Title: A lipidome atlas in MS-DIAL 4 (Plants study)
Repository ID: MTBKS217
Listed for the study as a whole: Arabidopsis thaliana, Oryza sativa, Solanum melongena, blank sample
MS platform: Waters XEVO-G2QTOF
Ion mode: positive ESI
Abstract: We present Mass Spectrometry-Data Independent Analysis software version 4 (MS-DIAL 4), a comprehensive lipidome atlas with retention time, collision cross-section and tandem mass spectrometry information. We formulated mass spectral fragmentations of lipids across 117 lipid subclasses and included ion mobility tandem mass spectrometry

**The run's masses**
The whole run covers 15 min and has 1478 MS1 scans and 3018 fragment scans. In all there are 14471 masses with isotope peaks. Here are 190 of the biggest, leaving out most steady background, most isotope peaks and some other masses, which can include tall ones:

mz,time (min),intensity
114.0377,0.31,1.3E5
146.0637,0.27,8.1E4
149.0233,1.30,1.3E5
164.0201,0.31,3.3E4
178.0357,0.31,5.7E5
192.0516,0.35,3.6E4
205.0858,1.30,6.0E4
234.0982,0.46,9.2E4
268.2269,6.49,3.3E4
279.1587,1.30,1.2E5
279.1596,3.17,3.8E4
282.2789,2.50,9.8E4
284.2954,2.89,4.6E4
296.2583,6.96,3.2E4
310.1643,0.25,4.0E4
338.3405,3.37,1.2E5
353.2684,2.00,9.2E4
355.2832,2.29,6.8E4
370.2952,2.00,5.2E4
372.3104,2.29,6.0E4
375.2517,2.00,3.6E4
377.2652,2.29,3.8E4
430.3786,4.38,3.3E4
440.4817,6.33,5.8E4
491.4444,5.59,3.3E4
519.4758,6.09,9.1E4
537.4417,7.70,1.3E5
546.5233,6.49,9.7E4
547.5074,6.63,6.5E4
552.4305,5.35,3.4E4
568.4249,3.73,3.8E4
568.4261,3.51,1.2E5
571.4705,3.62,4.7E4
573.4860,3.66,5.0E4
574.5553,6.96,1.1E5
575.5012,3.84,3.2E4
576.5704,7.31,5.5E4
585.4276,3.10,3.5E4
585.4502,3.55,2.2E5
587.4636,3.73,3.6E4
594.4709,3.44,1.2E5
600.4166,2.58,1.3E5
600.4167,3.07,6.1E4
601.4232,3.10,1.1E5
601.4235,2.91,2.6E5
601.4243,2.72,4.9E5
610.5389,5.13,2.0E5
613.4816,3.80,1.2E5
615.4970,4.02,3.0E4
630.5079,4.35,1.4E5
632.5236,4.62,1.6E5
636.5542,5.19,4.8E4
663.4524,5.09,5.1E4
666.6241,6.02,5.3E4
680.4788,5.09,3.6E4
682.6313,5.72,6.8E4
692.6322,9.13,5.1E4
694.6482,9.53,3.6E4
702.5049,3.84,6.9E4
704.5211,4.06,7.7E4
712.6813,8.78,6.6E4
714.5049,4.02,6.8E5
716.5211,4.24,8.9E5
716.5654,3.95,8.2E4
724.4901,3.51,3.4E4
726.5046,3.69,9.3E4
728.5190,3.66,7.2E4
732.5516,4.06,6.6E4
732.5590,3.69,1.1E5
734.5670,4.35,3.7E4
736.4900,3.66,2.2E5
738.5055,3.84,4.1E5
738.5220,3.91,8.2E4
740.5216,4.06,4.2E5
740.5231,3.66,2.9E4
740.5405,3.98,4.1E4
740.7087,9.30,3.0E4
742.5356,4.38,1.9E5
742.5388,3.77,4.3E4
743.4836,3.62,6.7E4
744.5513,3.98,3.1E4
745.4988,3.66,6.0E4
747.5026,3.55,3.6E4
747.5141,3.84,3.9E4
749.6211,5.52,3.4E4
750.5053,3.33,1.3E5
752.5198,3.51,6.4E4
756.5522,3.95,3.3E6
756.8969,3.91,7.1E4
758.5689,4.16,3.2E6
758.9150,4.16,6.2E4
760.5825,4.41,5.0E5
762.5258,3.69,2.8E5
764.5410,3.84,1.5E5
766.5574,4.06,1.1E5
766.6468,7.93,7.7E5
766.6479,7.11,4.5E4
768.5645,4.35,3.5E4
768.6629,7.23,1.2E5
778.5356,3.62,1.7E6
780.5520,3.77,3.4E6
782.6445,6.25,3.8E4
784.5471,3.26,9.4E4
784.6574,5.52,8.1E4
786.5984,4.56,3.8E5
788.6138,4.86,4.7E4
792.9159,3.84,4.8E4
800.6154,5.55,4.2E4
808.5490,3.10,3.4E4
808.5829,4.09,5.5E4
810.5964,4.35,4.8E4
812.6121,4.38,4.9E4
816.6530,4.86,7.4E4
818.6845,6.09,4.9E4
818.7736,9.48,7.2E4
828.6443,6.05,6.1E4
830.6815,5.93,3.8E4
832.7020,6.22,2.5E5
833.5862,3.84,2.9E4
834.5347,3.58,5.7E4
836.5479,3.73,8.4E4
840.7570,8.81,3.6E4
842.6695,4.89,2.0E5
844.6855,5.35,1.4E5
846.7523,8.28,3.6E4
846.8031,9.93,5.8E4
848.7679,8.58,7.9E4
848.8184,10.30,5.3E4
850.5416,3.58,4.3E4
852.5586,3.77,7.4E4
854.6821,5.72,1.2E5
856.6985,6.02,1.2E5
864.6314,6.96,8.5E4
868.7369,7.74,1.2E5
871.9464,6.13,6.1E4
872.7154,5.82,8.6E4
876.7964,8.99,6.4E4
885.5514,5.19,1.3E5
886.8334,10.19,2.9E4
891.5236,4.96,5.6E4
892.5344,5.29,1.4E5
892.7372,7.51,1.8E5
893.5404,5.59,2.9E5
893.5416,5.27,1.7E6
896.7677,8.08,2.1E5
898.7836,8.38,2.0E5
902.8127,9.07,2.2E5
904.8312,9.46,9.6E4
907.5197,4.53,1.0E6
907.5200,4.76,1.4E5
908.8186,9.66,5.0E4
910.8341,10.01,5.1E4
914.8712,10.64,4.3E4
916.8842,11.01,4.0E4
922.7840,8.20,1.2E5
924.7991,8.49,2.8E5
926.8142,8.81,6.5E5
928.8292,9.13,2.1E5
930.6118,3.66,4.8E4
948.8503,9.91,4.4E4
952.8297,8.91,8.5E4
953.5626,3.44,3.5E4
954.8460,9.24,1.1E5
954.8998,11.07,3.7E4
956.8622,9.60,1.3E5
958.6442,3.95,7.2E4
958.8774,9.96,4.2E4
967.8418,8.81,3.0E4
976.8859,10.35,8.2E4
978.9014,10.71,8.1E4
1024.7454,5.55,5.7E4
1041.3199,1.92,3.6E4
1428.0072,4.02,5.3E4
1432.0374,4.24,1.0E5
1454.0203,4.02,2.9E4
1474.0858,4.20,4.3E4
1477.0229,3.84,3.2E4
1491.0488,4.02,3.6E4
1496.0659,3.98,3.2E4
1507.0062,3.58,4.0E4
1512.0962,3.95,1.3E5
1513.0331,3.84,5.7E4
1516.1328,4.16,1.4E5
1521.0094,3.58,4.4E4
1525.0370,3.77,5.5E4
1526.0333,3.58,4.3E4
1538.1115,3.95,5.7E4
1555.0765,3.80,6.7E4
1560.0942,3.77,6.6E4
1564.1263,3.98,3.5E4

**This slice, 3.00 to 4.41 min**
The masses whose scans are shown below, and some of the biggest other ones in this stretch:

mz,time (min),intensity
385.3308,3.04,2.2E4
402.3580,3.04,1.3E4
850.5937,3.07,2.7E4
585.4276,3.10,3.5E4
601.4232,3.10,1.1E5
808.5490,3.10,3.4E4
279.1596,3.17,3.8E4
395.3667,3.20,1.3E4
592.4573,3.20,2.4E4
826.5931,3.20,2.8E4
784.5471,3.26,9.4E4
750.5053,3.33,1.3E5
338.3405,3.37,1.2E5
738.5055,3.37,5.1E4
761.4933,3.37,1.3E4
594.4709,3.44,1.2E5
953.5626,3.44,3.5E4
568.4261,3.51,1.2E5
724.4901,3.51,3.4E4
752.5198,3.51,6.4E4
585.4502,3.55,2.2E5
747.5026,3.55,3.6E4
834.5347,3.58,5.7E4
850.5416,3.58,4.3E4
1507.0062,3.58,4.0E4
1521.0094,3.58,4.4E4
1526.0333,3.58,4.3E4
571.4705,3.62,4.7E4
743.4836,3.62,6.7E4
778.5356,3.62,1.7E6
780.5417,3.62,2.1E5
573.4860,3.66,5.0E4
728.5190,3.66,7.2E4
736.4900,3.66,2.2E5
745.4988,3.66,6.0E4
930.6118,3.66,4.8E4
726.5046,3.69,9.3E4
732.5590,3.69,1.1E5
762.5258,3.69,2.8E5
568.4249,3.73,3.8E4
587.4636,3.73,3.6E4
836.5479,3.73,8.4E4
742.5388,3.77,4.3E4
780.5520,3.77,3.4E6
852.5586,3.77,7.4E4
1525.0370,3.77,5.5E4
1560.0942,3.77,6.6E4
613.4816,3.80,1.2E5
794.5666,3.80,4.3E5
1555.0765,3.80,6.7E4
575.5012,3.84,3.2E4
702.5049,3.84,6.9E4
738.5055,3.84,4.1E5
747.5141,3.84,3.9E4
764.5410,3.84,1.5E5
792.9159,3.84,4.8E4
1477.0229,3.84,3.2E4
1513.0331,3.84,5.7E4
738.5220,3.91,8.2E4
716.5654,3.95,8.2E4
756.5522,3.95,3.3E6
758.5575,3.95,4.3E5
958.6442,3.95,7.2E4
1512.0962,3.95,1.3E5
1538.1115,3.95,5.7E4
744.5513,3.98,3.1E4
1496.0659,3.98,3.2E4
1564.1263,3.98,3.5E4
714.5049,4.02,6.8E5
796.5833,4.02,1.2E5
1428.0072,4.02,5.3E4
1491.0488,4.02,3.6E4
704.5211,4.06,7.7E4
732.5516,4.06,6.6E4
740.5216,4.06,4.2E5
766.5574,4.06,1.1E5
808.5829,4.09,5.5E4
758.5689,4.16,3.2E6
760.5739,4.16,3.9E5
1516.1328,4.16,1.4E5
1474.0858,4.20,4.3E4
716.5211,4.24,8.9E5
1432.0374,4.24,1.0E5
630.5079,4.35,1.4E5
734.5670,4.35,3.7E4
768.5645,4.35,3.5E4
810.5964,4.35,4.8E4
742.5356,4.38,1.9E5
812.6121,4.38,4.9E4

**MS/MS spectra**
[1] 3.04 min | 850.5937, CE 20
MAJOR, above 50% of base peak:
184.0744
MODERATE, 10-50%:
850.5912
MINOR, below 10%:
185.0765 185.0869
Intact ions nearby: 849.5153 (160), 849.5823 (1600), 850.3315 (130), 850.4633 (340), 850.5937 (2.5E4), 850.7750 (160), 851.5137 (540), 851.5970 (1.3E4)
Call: C48H85NO9P+; most likely C48H84NO9P as [M+H]+. No structure assigned. Estimated probability 0.84.
Assigned peaks:
  184.0744 = C5H15NO4P+
  850.5912 = C48H85NO9P+ precursor

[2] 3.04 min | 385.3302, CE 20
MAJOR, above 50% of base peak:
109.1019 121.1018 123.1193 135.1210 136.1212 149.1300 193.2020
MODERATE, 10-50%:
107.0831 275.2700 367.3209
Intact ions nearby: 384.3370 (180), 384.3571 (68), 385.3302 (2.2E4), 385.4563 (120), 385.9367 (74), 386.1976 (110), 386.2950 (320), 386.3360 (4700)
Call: Probably MG 20:1, C23H44O4, as [M+H]+. Some main peaks are unassigned, so the spectrum may be mixed.

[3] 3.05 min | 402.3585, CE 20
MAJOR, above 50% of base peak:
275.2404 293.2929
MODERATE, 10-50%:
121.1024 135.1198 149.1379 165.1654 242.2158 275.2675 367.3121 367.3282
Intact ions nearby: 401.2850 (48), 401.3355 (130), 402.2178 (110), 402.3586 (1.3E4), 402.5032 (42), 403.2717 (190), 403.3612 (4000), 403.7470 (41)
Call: Tentative composition C23H48NO4+. A better scan would help confirm this. Some main peaks are unassigned, so the spectrum may be mixed.

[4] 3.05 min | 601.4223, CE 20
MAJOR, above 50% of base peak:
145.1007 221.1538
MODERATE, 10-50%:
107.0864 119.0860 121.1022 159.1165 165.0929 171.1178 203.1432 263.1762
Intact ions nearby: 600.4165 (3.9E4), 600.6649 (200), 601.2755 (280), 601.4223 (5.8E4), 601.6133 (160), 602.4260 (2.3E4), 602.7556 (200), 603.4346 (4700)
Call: Composition C40H57O4+; not identified further. Estimated probability 0.99.
Assigned peaks:
  107.0864 = C8H11+
  119.0860 = C9H11+
  145.1007 = C11H13+
  159.1165 = C12H15+
  171.1178 = C13H15+
  203.1432 = C14H19O+
  221.1538 = C14H21O2+

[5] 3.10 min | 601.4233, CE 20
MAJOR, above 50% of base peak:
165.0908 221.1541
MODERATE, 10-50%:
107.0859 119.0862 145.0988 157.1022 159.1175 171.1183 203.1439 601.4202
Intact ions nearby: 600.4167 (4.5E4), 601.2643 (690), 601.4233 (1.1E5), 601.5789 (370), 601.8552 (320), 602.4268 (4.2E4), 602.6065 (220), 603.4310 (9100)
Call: Composition C40H57O4+; not identified further. Estimated probability 1.00.
Assigned peaks:
  107.0859 = C8H11+
  119.0862 = C9H11+
  157.1022 = C12H13+
  159.1175 = C12H15+
  165.0908 = C10H13O2+
  171.1183 = C13H15+
  203.1439 = C14H19O+
  221.1541 = C14H21O2+
  601.4202 = C40H57O4+ precursor

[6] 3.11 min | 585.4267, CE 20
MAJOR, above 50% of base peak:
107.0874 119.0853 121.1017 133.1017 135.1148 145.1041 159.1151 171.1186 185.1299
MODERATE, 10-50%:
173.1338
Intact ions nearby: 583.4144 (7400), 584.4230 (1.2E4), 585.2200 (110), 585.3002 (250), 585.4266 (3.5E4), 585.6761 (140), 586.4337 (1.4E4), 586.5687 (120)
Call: Tentative composition C40H57O3+. Some main peaks are unassigned, so the spectrum may be mixed.

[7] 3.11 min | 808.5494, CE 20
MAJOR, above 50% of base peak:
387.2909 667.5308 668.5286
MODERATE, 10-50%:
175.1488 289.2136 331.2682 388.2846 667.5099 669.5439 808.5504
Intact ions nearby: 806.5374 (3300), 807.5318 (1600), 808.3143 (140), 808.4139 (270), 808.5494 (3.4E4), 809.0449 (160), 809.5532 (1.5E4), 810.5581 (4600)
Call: Probably PE 40:6;O, C45H78NO9P, as [M+H]+. A better scan would help confirm this. Estimated probability 0.78.
Assigned peaks:
  175.1488 = C13H19+
  387.2909 = C25H39O3+
  388.2846 = C24H38NO3+
  667.5099 = C39H72O6P+
  667.5308 = C43H71O5+
  669.5439 = C43H73O5+
  808.5504 = C45H79NO9P+ precursor

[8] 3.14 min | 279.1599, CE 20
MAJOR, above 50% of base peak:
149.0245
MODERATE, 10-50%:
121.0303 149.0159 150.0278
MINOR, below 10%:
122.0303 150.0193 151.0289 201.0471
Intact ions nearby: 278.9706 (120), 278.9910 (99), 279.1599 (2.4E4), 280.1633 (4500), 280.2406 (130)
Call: Composition C16H23O4+; not identified further. A better scan would help confirm this. Estimated probability 0.98.
Assigned peaks:
  149.0245 = C8H5O3+

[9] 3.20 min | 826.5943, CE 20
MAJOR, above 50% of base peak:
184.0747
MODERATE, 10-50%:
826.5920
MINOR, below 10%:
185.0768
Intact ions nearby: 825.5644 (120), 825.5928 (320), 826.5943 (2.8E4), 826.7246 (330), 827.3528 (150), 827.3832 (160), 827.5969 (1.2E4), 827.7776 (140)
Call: C46H85NO9P+; most likely C46H84NO9P as [M+H]+. No structure assigned. Estimated probability 0.81.
Assigned peaks:
  184.0747 = C5H15NO4P+
  826.5920 = C46H85NO9P+ precursor

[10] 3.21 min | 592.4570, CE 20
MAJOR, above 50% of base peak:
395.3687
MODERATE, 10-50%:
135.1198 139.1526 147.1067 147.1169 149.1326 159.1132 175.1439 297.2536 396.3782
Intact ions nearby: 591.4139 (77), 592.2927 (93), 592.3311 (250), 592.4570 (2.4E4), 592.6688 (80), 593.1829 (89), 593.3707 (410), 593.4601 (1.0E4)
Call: Tentatively Stigmasterol glucoside, CCC(C=CC(C)C1CCC2C3CC=C4CC(OC5OC(CO)C(O)C(O)C5O)CCC4(C)C3CCC12C)C(C)C or a related isomer (C35H58O6, [M+NH4]+). A better scan would help confirm this. Estimated probability 0.64.
Assigned peaks:
  147.1169 = C11H15+
  149.1326 = C11H17+
  395.3687 = C29H47+
  396.3782 = C29H48+•

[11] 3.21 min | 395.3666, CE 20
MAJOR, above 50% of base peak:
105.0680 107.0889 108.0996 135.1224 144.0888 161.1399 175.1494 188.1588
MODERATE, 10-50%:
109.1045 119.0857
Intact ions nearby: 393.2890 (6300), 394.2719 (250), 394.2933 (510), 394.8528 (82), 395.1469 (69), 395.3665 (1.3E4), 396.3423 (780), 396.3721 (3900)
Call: Comes out with scan 10, which has this ion among its fragments, so it may be a piece formed before the scan. From this scan alone: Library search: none. Formula: undetermined. By mass alone: 161.1399 C6H17N4O+, 119.0857 C9H11+.

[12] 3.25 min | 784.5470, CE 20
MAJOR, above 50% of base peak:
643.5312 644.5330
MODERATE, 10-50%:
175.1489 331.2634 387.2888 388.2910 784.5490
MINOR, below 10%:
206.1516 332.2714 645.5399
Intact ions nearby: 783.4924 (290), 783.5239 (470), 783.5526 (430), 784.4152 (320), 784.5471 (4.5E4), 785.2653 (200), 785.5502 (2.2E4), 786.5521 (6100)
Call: Tentative composition C43H79NO9P+. Estimated probability 0.82.
Assigned peaks:
  175.1489 = C13H19+
  331.2634 = C22H35O2+
  387.2888 = C25H39O3+
  643.5312 = C41H71O5+
  644.5330 = C41H73O3P+•
  645.5399 = C41H74O3P+
  784.5490 = C43H79NO9P+ precursor

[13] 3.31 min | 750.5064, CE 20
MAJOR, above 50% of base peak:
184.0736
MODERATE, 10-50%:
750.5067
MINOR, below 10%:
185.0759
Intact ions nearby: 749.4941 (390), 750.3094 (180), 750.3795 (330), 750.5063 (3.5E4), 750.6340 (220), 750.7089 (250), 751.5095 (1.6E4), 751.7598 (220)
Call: C42H73NO8P+; most likely C42H72NO8P as [M+H]+. No structure assigned. Estimated probability 0.94.
Assigned peaks:
  184.0736 = C5H15NO4P+
  750.5067 = C42H73NO8P+ precursor

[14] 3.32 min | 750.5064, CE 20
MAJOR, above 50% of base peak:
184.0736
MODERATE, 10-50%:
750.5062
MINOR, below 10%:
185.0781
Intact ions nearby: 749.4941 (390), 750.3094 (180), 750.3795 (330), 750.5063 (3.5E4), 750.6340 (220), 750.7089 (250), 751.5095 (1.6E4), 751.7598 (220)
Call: Tentative composition C42H73NO8P+. Estimated probability 0.68. Class: Glycerophospholipids.
Assigned peaks:
  184.0736 = C5H15NO4P+
  750.5062 = C42H73NO8P+ precursor

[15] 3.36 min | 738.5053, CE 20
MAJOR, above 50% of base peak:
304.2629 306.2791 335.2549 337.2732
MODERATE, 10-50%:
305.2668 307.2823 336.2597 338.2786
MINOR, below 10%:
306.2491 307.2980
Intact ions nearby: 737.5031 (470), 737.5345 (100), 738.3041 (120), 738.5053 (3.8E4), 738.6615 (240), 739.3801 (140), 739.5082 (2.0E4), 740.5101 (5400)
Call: Tentatively LNAPE 36:5|LNAPE 18:2/N-18:3, CCC=CCC=CCC=CCCCCCCCC(=O)NCCOP(=O)(O)OCC(O)COC(=O)CCCCCCCC=CCC=CCCCCC or a related isomer (C41H72NO8P, [M+H]+). Estimated probability 0.53. Class: Glycerophospholipids.
Assigned peaks:
  304.2629 = C20H34NO+
  306.2791 = C20H36NO+
  337.2732 = C21H37O3+

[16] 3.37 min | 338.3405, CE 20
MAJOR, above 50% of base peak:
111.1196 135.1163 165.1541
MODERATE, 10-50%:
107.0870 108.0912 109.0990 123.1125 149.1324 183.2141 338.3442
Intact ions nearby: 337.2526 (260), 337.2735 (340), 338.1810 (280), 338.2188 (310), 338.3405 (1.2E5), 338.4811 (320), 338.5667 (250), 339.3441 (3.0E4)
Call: Tentative composition C22H44NO+. Some main peaks are unassigned, so the spectrum may be mixed.

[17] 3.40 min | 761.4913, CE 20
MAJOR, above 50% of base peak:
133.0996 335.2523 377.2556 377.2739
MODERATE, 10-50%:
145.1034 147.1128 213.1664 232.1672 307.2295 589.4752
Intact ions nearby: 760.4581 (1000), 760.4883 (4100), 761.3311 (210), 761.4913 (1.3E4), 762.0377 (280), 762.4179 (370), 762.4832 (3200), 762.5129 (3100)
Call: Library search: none. Formula: undetermined. By mass alone: 147.1128 C6H15N2O2+.

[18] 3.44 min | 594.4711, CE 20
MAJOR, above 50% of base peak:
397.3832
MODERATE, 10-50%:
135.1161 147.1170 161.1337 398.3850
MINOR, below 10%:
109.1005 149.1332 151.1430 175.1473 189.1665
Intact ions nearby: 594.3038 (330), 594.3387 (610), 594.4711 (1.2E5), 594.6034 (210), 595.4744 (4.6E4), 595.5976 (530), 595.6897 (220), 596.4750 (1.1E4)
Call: Tentatively Daucosterol, CCC(CCC(C)C1CCC2C3CC=C4CC(OC5OC(CO)C(O)C(O)C5O)CCC4(C)C3CCC12C)C(C)C or a related isomer (C35H60O6, [M+NH4]+). Estimated probability 0.56. Class: Steroids and steroid derivatives.
Assigned peaks:
  109.1005 = C8H13+
  147.1170 = C11H15+
  149.1332 = C11H17+
  161.1337 = C12H17+
  397.3832 = C29H49+

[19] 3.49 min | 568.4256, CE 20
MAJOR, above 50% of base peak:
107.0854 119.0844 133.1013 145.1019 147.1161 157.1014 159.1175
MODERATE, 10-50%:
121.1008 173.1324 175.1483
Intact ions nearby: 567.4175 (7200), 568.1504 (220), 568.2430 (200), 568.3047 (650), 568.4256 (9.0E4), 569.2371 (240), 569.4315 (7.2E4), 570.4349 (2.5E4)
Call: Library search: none. Formula: undetermined. By mass alone: 173.1324 C13H17+, 159.1175 C12H15+, 157.1014 C12H13+, 145.1019 C11H13+, 133.1013 C10H13+, 107.0854 C8H11+.

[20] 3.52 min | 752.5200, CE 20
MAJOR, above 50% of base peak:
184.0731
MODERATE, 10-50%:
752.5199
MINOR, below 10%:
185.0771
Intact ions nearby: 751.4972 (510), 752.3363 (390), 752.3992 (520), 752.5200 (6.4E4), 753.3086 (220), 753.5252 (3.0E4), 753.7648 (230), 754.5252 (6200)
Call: C42H75NO8P+; most likely C42H74NO8P as [M+H]+. No structure assigned. Estimated probability 0.81.
Assigned peaks:
  184.0731 = C5H15NO4P+
  752.5199 = C42H75NO8P+ precursor

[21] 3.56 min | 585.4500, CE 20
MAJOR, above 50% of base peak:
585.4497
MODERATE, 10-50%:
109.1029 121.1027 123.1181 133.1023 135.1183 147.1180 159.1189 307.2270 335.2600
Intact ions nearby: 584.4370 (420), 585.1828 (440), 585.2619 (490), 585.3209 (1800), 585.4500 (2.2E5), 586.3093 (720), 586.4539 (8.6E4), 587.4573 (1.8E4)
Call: Tentative composition C37H61O5+.
Assigned peaks:
  133.1023 = C10H13+
  147.1180 = C11H15+
  307.2270 = C19H31O3+
  335.2600 = C21H35O3+
  585.4497 = C37H61O5+ precursor

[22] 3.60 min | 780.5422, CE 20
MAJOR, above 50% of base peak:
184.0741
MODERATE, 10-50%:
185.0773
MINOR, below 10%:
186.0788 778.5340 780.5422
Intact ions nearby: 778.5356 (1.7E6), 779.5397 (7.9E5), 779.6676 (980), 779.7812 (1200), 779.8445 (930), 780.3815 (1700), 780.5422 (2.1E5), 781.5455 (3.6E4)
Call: Probably PC 36:6, C44H76NO8P, as [M+H]+. The selected precursor is its M+2 isotope peak. Estimated probability 0.76.

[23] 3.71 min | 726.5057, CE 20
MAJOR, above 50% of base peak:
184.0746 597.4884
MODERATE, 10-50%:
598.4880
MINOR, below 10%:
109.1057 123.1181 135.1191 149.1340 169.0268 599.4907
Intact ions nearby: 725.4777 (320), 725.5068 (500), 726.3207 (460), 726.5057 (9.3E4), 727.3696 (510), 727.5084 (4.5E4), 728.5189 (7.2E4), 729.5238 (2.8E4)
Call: Composition C40H73NO8P+; not identified further. Estimated probability 0.98.
Assigned peaks:
  184.0746 = C5H15NO4P+
  598.4880 = C38H64NO4+

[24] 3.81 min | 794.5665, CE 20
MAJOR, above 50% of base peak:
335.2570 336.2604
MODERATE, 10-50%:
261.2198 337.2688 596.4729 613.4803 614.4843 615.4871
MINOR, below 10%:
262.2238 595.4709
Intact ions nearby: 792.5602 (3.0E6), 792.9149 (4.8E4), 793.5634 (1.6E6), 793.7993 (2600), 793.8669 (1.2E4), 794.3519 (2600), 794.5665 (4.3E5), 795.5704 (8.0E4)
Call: Tentative composition C45H81NO8P+. A better scan would help confirm this. Estimated probability 0.71.
Assigned peaks:
  335.2570 = C21H35O3+

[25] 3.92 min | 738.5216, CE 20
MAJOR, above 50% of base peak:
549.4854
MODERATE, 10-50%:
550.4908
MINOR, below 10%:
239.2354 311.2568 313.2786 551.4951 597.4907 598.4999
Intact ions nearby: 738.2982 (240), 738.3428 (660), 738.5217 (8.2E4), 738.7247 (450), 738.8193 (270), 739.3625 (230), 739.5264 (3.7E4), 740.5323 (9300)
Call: Tentative composition C38H77NO10P+.

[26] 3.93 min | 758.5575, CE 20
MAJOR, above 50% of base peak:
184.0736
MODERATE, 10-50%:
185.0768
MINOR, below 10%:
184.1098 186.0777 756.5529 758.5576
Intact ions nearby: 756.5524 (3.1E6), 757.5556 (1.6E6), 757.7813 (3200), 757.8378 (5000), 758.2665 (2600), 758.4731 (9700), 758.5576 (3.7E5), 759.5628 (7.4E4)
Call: Probably PC 34:3, C42H78NO8P, as [M+H]+. The selected precursor is its M+2 isotope peak. Estimated probability 0.79.

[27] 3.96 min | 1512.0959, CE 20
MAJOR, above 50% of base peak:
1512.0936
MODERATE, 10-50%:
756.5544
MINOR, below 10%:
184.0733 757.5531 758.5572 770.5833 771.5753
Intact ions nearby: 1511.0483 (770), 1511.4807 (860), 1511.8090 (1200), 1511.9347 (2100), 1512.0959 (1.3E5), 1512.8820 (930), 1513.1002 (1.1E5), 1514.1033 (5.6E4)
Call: Composition C84H157N2O16P2+; not identified further. This ion alone may not settle the call.

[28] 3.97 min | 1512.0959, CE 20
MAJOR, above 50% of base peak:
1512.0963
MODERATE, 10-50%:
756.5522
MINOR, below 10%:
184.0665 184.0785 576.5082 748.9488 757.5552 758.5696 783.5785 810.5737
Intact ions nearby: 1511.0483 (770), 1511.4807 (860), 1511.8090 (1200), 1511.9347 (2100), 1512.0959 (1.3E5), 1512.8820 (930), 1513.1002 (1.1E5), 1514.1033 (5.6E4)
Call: Composition C84H157N2O16P2+; not identified further. This ion alone may not settle the call.

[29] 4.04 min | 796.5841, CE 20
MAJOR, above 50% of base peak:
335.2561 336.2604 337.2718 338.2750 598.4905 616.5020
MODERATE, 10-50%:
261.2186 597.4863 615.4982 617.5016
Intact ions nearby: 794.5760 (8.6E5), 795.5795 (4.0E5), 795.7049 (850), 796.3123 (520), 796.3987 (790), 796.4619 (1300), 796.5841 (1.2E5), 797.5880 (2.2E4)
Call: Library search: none. Formula: undetermined.

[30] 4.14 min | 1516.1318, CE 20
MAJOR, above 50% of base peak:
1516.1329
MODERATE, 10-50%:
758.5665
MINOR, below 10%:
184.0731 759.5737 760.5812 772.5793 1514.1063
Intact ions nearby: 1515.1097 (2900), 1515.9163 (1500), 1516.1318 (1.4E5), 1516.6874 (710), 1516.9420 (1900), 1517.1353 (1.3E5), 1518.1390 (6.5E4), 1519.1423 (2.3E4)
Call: Composition C84H161N2O16P2+; not identified further. This ion alone may not settle the call.

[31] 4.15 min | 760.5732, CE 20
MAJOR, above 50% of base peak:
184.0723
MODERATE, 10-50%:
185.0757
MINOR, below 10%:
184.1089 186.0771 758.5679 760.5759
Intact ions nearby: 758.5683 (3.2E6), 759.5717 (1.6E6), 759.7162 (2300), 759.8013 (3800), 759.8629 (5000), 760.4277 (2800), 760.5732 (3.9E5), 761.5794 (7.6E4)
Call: Composition C42H81NO8P+; not identified further. The selected precursor is its M+2 isotope peak.

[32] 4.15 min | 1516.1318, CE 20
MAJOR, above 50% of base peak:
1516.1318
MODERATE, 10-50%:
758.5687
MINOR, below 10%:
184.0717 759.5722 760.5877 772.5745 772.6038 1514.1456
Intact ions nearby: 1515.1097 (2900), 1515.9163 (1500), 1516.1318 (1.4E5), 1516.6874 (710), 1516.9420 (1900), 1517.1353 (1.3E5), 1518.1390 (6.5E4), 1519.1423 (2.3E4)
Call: Composition C84H161N2O16P2+; not identified further. This ion alone may not settle the call.

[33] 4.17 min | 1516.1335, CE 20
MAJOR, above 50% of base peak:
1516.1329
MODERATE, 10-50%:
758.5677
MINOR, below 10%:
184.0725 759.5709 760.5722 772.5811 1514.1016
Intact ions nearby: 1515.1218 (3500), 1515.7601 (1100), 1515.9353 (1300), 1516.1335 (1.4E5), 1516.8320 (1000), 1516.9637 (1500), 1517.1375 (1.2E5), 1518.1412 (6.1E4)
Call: Composition C84H161N2O16P2+; not identified further. This ion alone may not settle the call.

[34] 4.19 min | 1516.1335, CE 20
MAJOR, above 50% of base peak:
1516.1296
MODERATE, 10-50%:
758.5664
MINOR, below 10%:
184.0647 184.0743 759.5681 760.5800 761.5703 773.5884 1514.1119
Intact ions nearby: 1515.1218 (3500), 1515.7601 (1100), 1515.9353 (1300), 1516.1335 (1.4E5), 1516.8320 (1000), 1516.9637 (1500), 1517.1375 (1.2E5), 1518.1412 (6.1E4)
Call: Composition C84H161N2O16P2+; not identified further. This ion alone may not settle the call.

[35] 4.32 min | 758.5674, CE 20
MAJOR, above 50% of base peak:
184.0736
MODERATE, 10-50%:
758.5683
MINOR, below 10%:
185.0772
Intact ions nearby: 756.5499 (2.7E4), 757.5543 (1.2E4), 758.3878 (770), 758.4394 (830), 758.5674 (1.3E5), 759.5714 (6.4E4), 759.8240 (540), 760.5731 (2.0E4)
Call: A weak lead: PC 34:2, C42H80NO8P, [M+H]+. Estimated probability 0.54.
Assigned peaks:
  184.0736 = C5H15NO4P+
  758.5683 = C42H81NO8P+ precursor

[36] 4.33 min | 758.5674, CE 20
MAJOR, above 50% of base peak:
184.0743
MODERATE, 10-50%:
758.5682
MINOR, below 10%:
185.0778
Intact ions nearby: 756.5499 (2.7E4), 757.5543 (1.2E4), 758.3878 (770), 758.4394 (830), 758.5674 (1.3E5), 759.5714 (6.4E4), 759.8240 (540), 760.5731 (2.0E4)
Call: A weak lead: PC 34:2, C42H80NO8P, [M+H]+. Estimated probability 0.54.
Assigned peaks:
  184.0743 = C5H15NO4P+
  758.5682 = C42H81NO8P+ precursor

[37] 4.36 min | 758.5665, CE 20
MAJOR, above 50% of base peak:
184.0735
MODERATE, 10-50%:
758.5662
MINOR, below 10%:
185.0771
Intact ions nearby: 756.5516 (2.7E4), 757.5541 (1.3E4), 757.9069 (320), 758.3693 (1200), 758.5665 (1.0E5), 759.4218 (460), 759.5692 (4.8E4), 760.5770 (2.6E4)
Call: C42H81NO8P+; most likely C42H80NO8P as [M+H]+. No structure assigned. Estimated probability 0.93.
Assigned peaks:
  184.0735 = C5H15NO4P+
  758.5662 = C42H81NO8P+ precursor

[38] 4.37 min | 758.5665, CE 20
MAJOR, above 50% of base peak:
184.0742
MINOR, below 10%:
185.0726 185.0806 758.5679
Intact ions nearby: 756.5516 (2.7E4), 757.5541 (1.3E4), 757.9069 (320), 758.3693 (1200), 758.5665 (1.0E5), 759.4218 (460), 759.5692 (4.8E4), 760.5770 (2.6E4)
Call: C42H81NO8P+; most likely C42H80NO8P as [M+H]+. No structure assigned. Estimated probability 0.93.
Assigned peaks:
  184.0742 = C5H15NO4P+
  758.5679 = C42H81NO8P+ precursor

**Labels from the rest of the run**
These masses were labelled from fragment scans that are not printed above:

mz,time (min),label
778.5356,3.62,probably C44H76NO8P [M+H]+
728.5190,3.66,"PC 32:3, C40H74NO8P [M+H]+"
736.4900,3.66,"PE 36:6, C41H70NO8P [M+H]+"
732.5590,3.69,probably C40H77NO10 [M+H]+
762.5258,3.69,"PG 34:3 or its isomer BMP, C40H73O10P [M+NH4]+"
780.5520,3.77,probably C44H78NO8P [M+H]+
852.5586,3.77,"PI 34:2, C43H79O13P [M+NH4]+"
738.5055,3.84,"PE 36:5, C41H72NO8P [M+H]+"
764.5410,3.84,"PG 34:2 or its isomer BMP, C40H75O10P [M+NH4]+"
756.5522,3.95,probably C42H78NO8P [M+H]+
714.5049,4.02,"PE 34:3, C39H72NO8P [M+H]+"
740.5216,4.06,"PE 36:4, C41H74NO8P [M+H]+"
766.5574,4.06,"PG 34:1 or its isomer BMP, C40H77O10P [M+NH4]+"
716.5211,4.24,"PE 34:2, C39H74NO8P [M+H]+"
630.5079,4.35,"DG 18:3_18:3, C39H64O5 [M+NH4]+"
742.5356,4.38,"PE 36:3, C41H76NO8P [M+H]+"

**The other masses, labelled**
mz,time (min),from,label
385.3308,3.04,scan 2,"likely MG 20:1, C23H44O4 [M+H]+ (the spectrum may be mixed)"
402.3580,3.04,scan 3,tentatively C23H48NO4+ (the spectrum may be mixed)
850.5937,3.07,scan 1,probably C48H84NO9P [M+H]+
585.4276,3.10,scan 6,tentatively C40H57O3+ (the spectrum may be mixed)
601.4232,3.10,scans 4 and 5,C40H57O4+
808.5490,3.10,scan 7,"likely PE 40:6;O, C45H78NO9P [M+H]+"
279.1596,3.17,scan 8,probably C16H23O4+
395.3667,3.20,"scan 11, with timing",probably an in-source fragment of the molecule that gives 592.4573 (tentatively Stigmasterol glucoside or an isomer)
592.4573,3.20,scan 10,"tentatively Stigmasterol glucoside or an isomer, C35H58O6 [M+NH4]+"
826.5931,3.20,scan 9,probably C46H84NO9P [M+H]+
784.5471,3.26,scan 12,tentatively C43H79NO9P+
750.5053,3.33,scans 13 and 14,probably C42H72NO8P [M+H]+
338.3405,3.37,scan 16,tentatively C22H44NO+ (the spectrum may be mixed)
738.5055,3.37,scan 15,"tentatively LNAPE 36:5|LNAPE 18:2/N-18:3 or an isomer, C41H72NO8P [M+H]+"
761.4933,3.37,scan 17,unknown
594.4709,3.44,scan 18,"tentatively Daucosterol or an isomer, C35H60O6 [M+NH4]+"
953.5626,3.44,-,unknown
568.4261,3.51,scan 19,unknown
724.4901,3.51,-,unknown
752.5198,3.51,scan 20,probably C42H74NO8P [M+H]+
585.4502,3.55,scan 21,tentatively C37H61O5+
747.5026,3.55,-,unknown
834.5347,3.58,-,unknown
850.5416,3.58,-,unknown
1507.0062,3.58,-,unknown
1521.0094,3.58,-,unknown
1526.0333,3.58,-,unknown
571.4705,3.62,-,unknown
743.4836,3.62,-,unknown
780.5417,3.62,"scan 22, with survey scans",probably an isotope peak of 778.5356
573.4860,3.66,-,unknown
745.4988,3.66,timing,probably [M+H]+ of the molecule that gives 762.5258 (PG 34:3 or its isomer BMP)
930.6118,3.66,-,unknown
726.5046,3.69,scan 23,C40H73NO8P+
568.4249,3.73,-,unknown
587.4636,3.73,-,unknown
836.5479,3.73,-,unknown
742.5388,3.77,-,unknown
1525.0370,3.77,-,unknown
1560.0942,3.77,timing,probably [2M+H]+ of the molecule that gives 780.5520 (C44H78NO8P)
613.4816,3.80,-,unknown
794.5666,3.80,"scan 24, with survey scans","probably an isotope peak of 792.5604, and not the ion that its scan alone suggests"
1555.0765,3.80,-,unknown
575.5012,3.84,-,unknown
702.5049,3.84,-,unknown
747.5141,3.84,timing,probably [M+H]+ of the molecule that gives 764.5410 (PG 34:2 or its isomer BMP)
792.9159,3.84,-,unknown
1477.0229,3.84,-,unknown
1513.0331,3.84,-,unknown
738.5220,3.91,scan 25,tentatively C38H77NO10P+
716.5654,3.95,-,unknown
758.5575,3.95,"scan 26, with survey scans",probably an isotope peak of 756.5522
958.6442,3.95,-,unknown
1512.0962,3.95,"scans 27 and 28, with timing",probably [2M+H]+ of the molecule that gives 756.5522 (C42H78NO8P)
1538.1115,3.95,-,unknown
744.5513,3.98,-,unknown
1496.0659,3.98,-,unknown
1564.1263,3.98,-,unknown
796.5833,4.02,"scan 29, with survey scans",probably an isotope peak of 794.5760
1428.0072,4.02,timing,probably [2M+H]+ of the molecule that gives 714.5049 (PE 34:3)
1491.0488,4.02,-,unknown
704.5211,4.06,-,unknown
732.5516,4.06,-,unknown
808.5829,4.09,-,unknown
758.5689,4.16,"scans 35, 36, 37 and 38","tentatively PC 34:2, C42H80NO8P [M+H]+"
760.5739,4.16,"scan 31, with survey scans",probably an isotope peak of 758.5689
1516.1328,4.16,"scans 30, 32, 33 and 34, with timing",probably [2M+H]+ of the molecule that gives 758.5689 (tentatively PC 34:2)
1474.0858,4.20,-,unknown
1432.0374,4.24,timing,probably [2M+H]+ of the molecule that gives 716.5211 (PE 34:2)
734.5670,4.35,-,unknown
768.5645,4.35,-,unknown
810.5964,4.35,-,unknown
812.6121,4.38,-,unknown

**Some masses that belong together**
- At 3.20 min, 2 masses probably come from one molecule, tentatively Stigmasterol glucoside or an isomer (C35H58O6): 592.4573 [M+NH4]+ and 395.3667 fragment.
- At 3.69 min, 2 masses probably come from one molecule, PG 34:3 or its isomer BMP (C40H73O10P): 762.5258 [M+NH4]+ and 745.4988 [M+H]+.
- At 3.77 min, 2 masses probably come from one molecule, C44H78NO8P: 780.5520 [M+H]+ and 1560.0942 [2M+H]+.
- At 3.84 min, 2 masses probably come from one molecule, PG 34:2 or its isomer BMP (C40H75O10P): 764.5410 [M+NH4]+ and 747.5141 [M+H]+.
- At 3.95 min, 2 masses probably come from one molecule, C42H78NO8P: 756.5522 [M+H]+ and 1512.0962 [2M+H]+.
- At 4.02 min, 2 masses probably come from one molecule, PE 34:3 (C39H72NO8P): 714.5049 [M+H]+ and 1428.0072 [2M+H]+.
- At 4.16 min, 2 masses probably come from one molecule, tentatively PC 34:2 (C42H80NO8P): 758.5689 [M+H]+ and 1516.1328 [2M+H]+.
- At 4.24 min, 2 masses probably come from one molecule, PE 34:2 (C39H74NO8P): 716.5211 [M+H]+ and 1432.0374 [2M+H]+.